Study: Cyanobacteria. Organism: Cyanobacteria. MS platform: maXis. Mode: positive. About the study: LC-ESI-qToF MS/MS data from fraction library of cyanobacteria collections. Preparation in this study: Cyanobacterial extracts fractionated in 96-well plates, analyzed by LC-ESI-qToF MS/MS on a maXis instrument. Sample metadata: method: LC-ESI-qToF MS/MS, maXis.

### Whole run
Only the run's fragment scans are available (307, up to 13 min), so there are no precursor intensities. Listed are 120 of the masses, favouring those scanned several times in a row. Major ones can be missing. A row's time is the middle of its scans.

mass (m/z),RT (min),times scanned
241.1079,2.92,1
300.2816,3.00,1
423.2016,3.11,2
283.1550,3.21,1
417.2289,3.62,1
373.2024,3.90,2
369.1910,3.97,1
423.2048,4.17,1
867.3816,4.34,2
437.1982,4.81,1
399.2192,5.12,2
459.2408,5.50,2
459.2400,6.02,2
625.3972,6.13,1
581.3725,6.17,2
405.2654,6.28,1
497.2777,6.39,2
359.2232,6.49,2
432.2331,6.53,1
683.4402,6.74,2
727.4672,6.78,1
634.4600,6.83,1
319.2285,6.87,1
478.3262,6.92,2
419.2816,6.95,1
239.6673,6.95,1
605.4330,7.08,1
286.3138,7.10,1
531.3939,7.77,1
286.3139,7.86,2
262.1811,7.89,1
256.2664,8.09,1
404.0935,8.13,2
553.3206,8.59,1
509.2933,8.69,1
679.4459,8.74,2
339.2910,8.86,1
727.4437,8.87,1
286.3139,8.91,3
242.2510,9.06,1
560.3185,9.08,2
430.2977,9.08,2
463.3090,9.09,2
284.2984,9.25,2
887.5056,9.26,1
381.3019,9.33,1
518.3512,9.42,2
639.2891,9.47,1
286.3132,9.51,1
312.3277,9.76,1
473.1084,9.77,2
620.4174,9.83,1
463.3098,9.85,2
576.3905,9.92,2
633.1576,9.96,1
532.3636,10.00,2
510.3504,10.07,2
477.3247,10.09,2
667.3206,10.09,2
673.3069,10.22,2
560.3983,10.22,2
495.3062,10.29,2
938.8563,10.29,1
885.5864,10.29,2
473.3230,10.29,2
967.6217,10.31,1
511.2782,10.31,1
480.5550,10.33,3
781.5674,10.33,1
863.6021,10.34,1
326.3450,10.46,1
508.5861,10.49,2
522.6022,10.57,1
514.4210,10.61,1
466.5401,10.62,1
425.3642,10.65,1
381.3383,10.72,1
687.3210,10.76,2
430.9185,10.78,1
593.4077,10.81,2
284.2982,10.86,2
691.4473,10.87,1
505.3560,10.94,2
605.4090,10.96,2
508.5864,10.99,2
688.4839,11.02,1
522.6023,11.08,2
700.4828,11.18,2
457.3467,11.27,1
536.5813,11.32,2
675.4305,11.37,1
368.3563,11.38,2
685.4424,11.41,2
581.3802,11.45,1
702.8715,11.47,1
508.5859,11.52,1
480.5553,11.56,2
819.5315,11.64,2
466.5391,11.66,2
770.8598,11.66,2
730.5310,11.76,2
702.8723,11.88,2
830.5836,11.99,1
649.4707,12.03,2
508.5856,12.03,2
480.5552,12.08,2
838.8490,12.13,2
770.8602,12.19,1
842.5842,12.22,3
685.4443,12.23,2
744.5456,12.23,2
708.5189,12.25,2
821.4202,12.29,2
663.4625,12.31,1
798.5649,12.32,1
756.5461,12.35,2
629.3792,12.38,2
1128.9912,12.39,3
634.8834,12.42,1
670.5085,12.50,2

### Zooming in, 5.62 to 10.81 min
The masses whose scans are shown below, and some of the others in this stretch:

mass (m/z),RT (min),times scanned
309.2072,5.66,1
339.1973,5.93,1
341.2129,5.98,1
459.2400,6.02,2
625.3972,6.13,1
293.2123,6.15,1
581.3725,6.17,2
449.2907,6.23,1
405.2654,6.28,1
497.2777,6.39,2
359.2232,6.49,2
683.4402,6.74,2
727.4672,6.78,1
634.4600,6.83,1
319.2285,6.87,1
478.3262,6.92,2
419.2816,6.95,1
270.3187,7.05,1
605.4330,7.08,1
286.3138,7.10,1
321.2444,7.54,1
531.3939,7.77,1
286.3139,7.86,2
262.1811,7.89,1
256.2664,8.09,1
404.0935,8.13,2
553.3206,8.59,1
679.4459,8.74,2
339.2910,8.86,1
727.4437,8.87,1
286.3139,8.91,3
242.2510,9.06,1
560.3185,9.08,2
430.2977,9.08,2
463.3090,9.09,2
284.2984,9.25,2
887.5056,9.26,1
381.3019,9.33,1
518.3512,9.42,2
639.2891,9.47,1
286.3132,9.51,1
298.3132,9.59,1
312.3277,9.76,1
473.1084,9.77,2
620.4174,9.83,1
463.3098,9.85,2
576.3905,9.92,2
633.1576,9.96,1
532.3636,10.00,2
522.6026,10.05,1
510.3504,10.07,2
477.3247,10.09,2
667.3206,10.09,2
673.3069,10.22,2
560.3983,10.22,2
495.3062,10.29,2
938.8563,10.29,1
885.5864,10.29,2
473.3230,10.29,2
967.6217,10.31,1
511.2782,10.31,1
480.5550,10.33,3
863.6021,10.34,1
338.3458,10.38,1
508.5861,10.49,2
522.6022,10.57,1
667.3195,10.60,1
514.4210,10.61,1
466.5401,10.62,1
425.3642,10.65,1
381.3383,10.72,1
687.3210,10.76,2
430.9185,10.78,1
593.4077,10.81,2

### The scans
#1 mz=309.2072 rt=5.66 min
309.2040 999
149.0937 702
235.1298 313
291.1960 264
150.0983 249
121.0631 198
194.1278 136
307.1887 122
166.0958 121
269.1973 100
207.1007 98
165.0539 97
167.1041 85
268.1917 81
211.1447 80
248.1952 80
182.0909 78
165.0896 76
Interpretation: Losses from the precursor: H2O to 291.1960. Tentative composition C16H30NaO4+. A better scan would help confirm this.

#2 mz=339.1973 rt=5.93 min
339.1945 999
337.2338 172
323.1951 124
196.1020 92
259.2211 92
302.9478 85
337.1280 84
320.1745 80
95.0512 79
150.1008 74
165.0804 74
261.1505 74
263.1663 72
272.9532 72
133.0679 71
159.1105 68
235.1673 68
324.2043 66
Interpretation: Losses from the precursor: C6H6 to 261.1505. Tentative composition C20H28NaO3+. Another ion of the same compound would help confirm this.

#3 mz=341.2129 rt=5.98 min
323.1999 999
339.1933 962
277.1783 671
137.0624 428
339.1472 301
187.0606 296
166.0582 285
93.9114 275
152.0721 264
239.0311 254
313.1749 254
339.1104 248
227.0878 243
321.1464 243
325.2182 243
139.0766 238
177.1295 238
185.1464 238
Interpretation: Losses from the precursor: H2O to 323.1999. Tentative composition C20H30NaO3+. Another ion of the same compound would help confirm this.

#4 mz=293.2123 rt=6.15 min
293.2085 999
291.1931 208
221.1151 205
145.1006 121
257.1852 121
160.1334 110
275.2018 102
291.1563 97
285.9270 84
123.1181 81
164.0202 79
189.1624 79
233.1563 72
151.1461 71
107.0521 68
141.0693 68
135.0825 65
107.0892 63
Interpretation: Losses from the precursor: H2O to 275.2018. Peaks explained: 275.2018 C18H27O2+, 221.1151 C13H17O3+, 189.1624 C14H21+, 145.1006 C11H13+, 141.0693 C11H9+, 123.1181 C9H15+. Tentative composition C18H29O3+.

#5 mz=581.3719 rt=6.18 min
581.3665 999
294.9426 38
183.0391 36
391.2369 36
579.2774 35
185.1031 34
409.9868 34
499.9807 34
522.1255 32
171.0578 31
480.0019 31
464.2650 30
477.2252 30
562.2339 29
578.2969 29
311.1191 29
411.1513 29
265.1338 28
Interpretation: Tentative composition C30H54NaO9+. Another ion of the same compound would help confirm this.

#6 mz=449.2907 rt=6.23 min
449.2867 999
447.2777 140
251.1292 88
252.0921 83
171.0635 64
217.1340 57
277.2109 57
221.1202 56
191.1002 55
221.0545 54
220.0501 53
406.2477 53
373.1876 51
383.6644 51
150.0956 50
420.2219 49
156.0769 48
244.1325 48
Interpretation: Tentative composition C24H42NaO6+. Another ion of the same compound would help confirm this.

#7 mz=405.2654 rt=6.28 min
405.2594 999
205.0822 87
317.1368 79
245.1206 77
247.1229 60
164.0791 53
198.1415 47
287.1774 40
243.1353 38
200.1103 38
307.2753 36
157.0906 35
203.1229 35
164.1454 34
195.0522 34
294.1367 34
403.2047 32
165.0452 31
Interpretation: Tentative composition C24H37O5+. A better scan would help confirm this.

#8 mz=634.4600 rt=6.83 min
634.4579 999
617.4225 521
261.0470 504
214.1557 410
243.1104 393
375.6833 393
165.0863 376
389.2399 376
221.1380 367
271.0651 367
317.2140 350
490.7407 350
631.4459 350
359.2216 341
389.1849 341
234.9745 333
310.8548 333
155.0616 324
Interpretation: Tentative composition C33H64NO10+. A better scan would help confirm this.

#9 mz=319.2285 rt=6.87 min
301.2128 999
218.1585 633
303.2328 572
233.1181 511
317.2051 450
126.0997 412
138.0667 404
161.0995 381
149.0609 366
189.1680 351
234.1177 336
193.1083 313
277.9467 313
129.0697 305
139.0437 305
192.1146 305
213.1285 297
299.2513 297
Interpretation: Tentative composition C20H31O3+. A better scan would help confirm this.

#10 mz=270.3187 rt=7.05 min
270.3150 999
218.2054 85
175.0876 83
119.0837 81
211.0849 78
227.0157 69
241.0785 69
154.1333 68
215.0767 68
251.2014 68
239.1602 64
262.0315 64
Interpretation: Tentative composition C18H40N+. A better scan would help confirm this.

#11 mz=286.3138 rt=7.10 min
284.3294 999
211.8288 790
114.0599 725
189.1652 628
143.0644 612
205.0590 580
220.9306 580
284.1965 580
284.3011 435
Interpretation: Tentative composition C18H40NO+. A better scan would help confirm this.

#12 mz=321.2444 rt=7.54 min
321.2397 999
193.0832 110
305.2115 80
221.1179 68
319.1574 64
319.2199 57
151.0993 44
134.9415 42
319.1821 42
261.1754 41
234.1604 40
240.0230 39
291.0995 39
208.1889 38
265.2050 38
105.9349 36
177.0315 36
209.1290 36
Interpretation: Tentative composition C20H33O3+. A better scan would help confirm this.

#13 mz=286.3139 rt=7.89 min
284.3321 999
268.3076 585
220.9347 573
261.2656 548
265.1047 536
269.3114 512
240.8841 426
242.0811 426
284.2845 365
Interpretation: Tentative composition C18H40NO+. A better scan would help confirm this.

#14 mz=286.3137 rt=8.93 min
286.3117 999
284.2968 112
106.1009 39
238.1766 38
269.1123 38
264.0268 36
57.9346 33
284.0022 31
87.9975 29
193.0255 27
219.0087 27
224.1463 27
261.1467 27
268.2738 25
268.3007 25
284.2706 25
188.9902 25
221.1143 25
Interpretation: Losses from the precursor: H2O to 268.3007. The ion is C18H40NO+. A better scan would help confirm this.

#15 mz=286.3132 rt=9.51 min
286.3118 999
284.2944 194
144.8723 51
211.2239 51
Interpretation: Tentative composition C18H40NO+. A better scan would help confirm this.

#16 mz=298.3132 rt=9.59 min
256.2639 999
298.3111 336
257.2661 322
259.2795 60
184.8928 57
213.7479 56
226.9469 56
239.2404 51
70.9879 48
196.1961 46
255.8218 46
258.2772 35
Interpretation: Losses from the precursor: C3H6 to 256.2639. C19H40NO+; most likely C19H39NO as [M+H]+. No structure assigned. A better scan would help confirm this.

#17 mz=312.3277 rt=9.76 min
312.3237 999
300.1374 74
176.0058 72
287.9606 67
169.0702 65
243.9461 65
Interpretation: Tentative composition C20H42NO+. A better scan would help confirm this.

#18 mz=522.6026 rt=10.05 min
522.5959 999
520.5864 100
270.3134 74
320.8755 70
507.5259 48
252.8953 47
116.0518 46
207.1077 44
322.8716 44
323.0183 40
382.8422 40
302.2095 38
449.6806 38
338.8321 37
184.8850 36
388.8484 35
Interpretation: Tentative composition C36H76N+. A better scan would help confirm this.

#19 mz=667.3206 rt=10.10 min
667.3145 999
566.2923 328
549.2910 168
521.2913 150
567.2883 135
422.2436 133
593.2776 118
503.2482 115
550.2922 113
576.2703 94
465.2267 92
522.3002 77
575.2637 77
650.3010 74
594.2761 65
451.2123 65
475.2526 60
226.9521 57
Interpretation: Assigned ions: 593.2776 C35H37N4O5+, 575.2637 C35H35N4O4+, 567.2883 C35H39N2O5+. C38H43N4O7+; most likely C38H42N4O7 as [M+H]+. No structure assigned.
Ranked candidates for C38H42N4O7 [M+H]+: C=Cc1c(C)c2cc3nc(c4c5nc(cc6[nH]c(cc1[nH]2)c(C)c6CC)C(C)=C5C(=O)OC4(O)C(=O)OCC)C(CCC(=O)OCC)C3C 44% | COC(=O)CCC1=C(C)C2=NC1=CC1=NC(=Cc3[nH]c(c(=C(C)O)c3C)=CC3=NC(=C2)C(CCC(=O)OC)=C3C)C(C)=C1CCC(=O)OC 6% | CCOC(=O)CC(O)=c1c(C)c2[nH]c1=CC1=NC(=CC3=NC(=CC4=NC(=C2)C(C)=C4CCC(=O)OC)C(CCC(=O)OC)=C3C)C(C)=C1C 4% | none of these 46%

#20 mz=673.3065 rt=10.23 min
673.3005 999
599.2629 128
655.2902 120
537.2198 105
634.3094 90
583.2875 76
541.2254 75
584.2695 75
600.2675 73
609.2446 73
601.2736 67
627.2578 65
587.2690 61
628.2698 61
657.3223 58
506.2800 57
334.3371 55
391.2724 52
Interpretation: Losses from the precursor: H2O to 655.2902, C2H6O to 627.2578. C38H42N4NaO6+; most likely C38H42N4O6 as [M+Na]+. No structure assigned. A better scan would help confirm this.

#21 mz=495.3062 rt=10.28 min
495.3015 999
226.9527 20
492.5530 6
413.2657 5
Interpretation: The ion is C29H45NaO3P+. Another ion of the same compound would help confirm this.

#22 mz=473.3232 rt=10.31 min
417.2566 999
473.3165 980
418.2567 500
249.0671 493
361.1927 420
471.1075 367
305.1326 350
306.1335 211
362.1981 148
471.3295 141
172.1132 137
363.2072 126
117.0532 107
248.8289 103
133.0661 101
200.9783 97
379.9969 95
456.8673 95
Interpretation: Losses from the precursor: C4H8 to 417.2566. C29H46O3P+; most likely C29H45O3P as [M+H]+. No structure assigned. A better scan would help confirm this.
Ranked candidates for C29H45O3P [M+H]+: CC(C)(C)c1ccc(OP(C)(=O)Oc2ccc(C(C)(C)C)cc2C(C)(C)C)c(C(C)(C)C)c1 20% | bis(2,4-ditert-butylphenyl) methyl phosphite, COP(Oc1ccc(C(C)(C)C)cc1C(C)(C)C)Oc1ccc(C(C)(C)C)cc1C(C)(C)C 11% | Cc1cc(C(C)(C)C)c(OP(O)Oc2ccc(C(C)(C)C)cc2C(C)(C)C)c(C(C)(C)C)c1 9% | none of these 60%

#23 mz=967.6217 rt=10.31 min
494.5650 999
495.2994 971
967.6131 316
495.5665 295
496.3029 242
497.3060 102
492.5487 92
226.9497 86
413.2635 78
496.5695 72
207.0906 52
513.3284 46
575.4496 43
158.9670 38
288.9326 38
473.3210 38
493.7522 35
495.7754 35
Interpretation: Comes out with scan 22, and the two masses fit one molecule, C29H45O3P, as [M+H]+ there and [2M+Na]+ here. That would make the ion C58H90NaO6P2+.

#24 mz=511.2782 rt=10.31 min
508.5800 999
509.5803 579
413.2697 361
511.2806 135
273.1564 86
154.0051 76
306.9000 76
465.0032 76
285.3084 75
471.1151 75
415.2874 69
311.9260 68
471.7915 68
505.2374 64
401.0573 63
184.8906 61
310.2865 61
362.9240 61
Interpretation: Appears at about the same time as scan 22, and together they fit one molecule, C29H45O3P, as [M+H]+ there and [M+K]+ here. The ion is then C29H45KO3P+.

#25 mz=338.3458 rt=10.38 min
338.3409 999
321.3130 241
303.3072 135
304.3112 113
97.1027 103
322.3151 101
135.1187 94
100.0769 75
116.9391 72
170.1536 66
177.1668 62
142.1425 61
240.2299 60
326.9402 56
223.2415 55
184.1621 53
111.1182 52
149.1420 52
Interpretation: Losses from the precursor: H2O + NH3 to 303.3072. A weak lead: FA 22:1 amide, C22H43NO, [M+H]+. A better scan would help confirm this.

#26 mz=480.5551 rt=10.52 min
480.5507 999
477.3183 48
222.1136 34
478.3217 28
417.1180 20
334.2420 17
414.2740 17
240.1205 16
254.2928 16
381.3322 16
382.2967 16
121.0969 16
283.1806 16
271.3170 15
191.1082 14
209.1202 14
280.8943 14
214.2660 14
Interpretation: Tentative composition C33H70N+. A better scan would help confirm this.

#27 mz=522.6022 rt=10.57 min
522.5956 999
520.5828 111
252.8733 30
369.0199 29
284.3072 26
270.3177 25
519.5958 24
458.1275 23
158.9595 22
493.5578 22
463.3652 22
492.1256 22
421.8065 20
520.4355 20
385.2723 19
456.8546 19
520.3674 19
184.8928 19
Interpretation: Tentative composition C36H76N+. A better scan would help confirm this.

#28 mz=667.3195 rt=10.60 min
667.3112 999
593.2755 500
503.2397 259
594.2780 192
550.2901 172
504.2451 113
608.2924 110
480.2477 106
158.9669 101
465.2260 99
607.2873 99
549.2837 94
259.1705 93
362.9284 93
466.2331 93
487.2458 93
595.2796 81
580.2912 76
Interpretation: C38H43N4O7+; most likely C38H42N4O7 as [M+H]+. No structure assigned. A better scan would help confirm this.
Ranked candidates for C38H42N4O7 [M+H]+: COC(=O)CCC1=C(C)c2cc3[nH]c(cc4nc(cc5[nH]c(cc1n2)c(C)c5CCC(=O)OC)C(CCC(=O)OC)=C4C)c(C)c3C(C)=O 16% | C=Cc1c2[nH]c(c1C)C=C1N=C(C(=C(O)C(=O)OC)C3=NC(=CC4=NC(=C2)C(C)=C4CC)C(C)=C3C(=O)OC)C(CCC(=O)OCC)C1C 4% | CCC1=C(C)C2=NC1=CC1=C(C)C3=C(O)C(C)(C(=O)OC)C(=C4NC(=CC5=NC(=C2)C(CC(=O)OC)=C5C)C(C)C4CCC(=O)OC)C3=N1 3% | none of these 77%

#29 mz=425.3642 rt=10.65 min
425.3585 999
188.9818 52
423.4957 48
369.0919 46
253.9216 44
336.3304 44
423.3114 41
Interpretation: Tentative composition C24H50NaO4+. Another ion of the same compound would help confirm this.

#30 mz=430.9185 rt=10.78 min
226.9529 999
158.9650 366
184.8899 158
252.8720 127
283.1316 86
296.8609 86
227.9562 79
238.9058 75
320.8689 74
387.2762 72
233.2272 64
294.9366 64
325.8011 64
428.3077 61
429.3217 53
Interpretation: Likely inorganic or metal-containing ion.

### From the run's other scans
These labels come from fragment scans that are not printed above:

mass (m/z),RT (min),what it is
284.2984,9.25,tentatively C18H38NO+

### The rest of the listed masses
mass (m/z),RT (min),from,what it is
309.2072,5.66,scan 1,tentatively C16H30NaO4+
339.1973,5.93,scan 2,tentatively C20H28NaO3+
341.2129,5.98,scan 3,tentatively C20H30NaO3+
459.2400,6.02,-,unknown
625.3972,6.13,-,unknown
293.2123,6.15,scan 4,tentatively C18H29O3+
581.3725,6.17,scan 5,tentatively C30H54NaO9+
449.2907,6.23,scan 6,tentatively C24H42NaO6+
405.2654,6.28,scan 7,tentatively C24H37O5+
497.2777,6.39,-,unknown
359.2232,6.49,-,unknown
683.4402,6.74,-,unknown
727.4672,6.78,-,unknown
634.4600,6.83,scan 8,tentatively C33H64NO10+
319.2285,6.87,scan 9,tentatively C20H31O3+
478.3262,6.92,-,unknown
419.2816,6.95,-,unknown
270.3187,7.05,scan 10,tentatively C18H40N+
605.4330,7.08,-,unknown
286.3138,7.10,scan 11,tentatively C18H40NO+
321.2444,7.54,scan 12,tentatively C20H33O3+
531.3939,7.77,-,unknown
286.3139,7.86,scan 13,tentatively C18H40NO+
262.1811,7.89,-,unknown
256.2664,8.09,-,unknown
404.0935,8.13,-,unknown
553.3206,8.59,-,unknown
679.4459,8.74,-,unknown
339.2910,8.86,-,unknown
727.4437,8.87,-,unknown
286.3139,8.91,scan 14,probably C18H40NO+
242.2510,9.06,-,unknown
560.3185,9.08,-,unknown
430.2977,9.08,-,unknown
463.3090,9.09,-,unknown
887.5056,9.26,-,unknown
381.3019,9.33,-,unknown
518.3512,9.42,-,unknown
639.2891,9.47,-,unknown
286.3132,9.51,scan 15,tentatively C18H40NO+
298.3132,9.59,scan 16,probably C19H39NO [M+H]+
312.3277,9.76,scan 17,tentatively C20H42NO+
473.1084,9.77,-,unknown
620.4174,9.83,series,"probably a PEG-type polymer or detergent, one of a series 44.026 Da apart in neutral mass"
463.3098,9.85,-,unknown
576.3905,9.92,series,"probably a PEG-type polymer or detergent, one of a series 44.026 Da apart in neutral mass"
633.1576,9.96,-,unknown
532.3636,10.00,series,"probably a PEG-type polymer or detergent, one of a series 44.026 Da apart in neutral mass"
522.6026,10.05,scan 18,tentatively C36H76N+
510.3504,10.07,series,"probably a PEG-type polymer or detergent, one of a series 44.026 Da apart in neutral mass"
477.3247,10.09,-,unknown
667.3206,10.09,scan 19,probably C38H42N4O7 [M+H]+
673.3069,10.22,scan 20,probably C38H42N4O6 [M+Na]+
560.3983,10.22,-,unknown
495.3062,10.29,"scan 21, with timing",probably [M+Na]+ of the molecule that gives 473.3230 (C29H45O3P)
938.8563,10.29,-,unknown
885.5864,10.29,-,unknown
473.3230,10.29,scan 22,probably C29H45O3P [M+H]+
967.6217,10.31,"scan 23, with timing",probably [2M+Na]+ of the molecule that gives 473.3230 (C29H45O3P)
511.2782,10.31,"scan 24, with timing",probably [M+K]+ of the molecule that gives 473.3230 (C29H45O3P)
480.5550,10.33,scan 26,tentatively C33H70N+
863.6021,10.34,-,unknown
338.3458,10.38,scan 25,"tentatively FA 22:1 amide, C22H43NO [M+H]+, usually a lab contaminant"
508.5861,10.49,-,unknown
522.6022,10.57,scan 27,tentatively C36H76N+
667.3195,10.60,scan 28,probably C38H42N4O7 [M+H]+
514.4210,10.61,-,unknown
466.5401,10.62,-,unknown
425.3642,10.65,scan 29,tentatively C24H50NaO4+
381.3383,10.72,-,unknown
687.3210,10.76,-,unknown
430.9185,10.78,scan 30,probably an inorganic or metal-containing ion
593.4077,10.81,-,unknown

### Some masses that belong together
- At 10.29 min, 4 masses probably come from one molecule, C29H45O3P: 473.3230 [M+H]+, 495.3062 [M+Na]+, 511.2782 [M+K]+ and 967.6217 [2M+Na]+.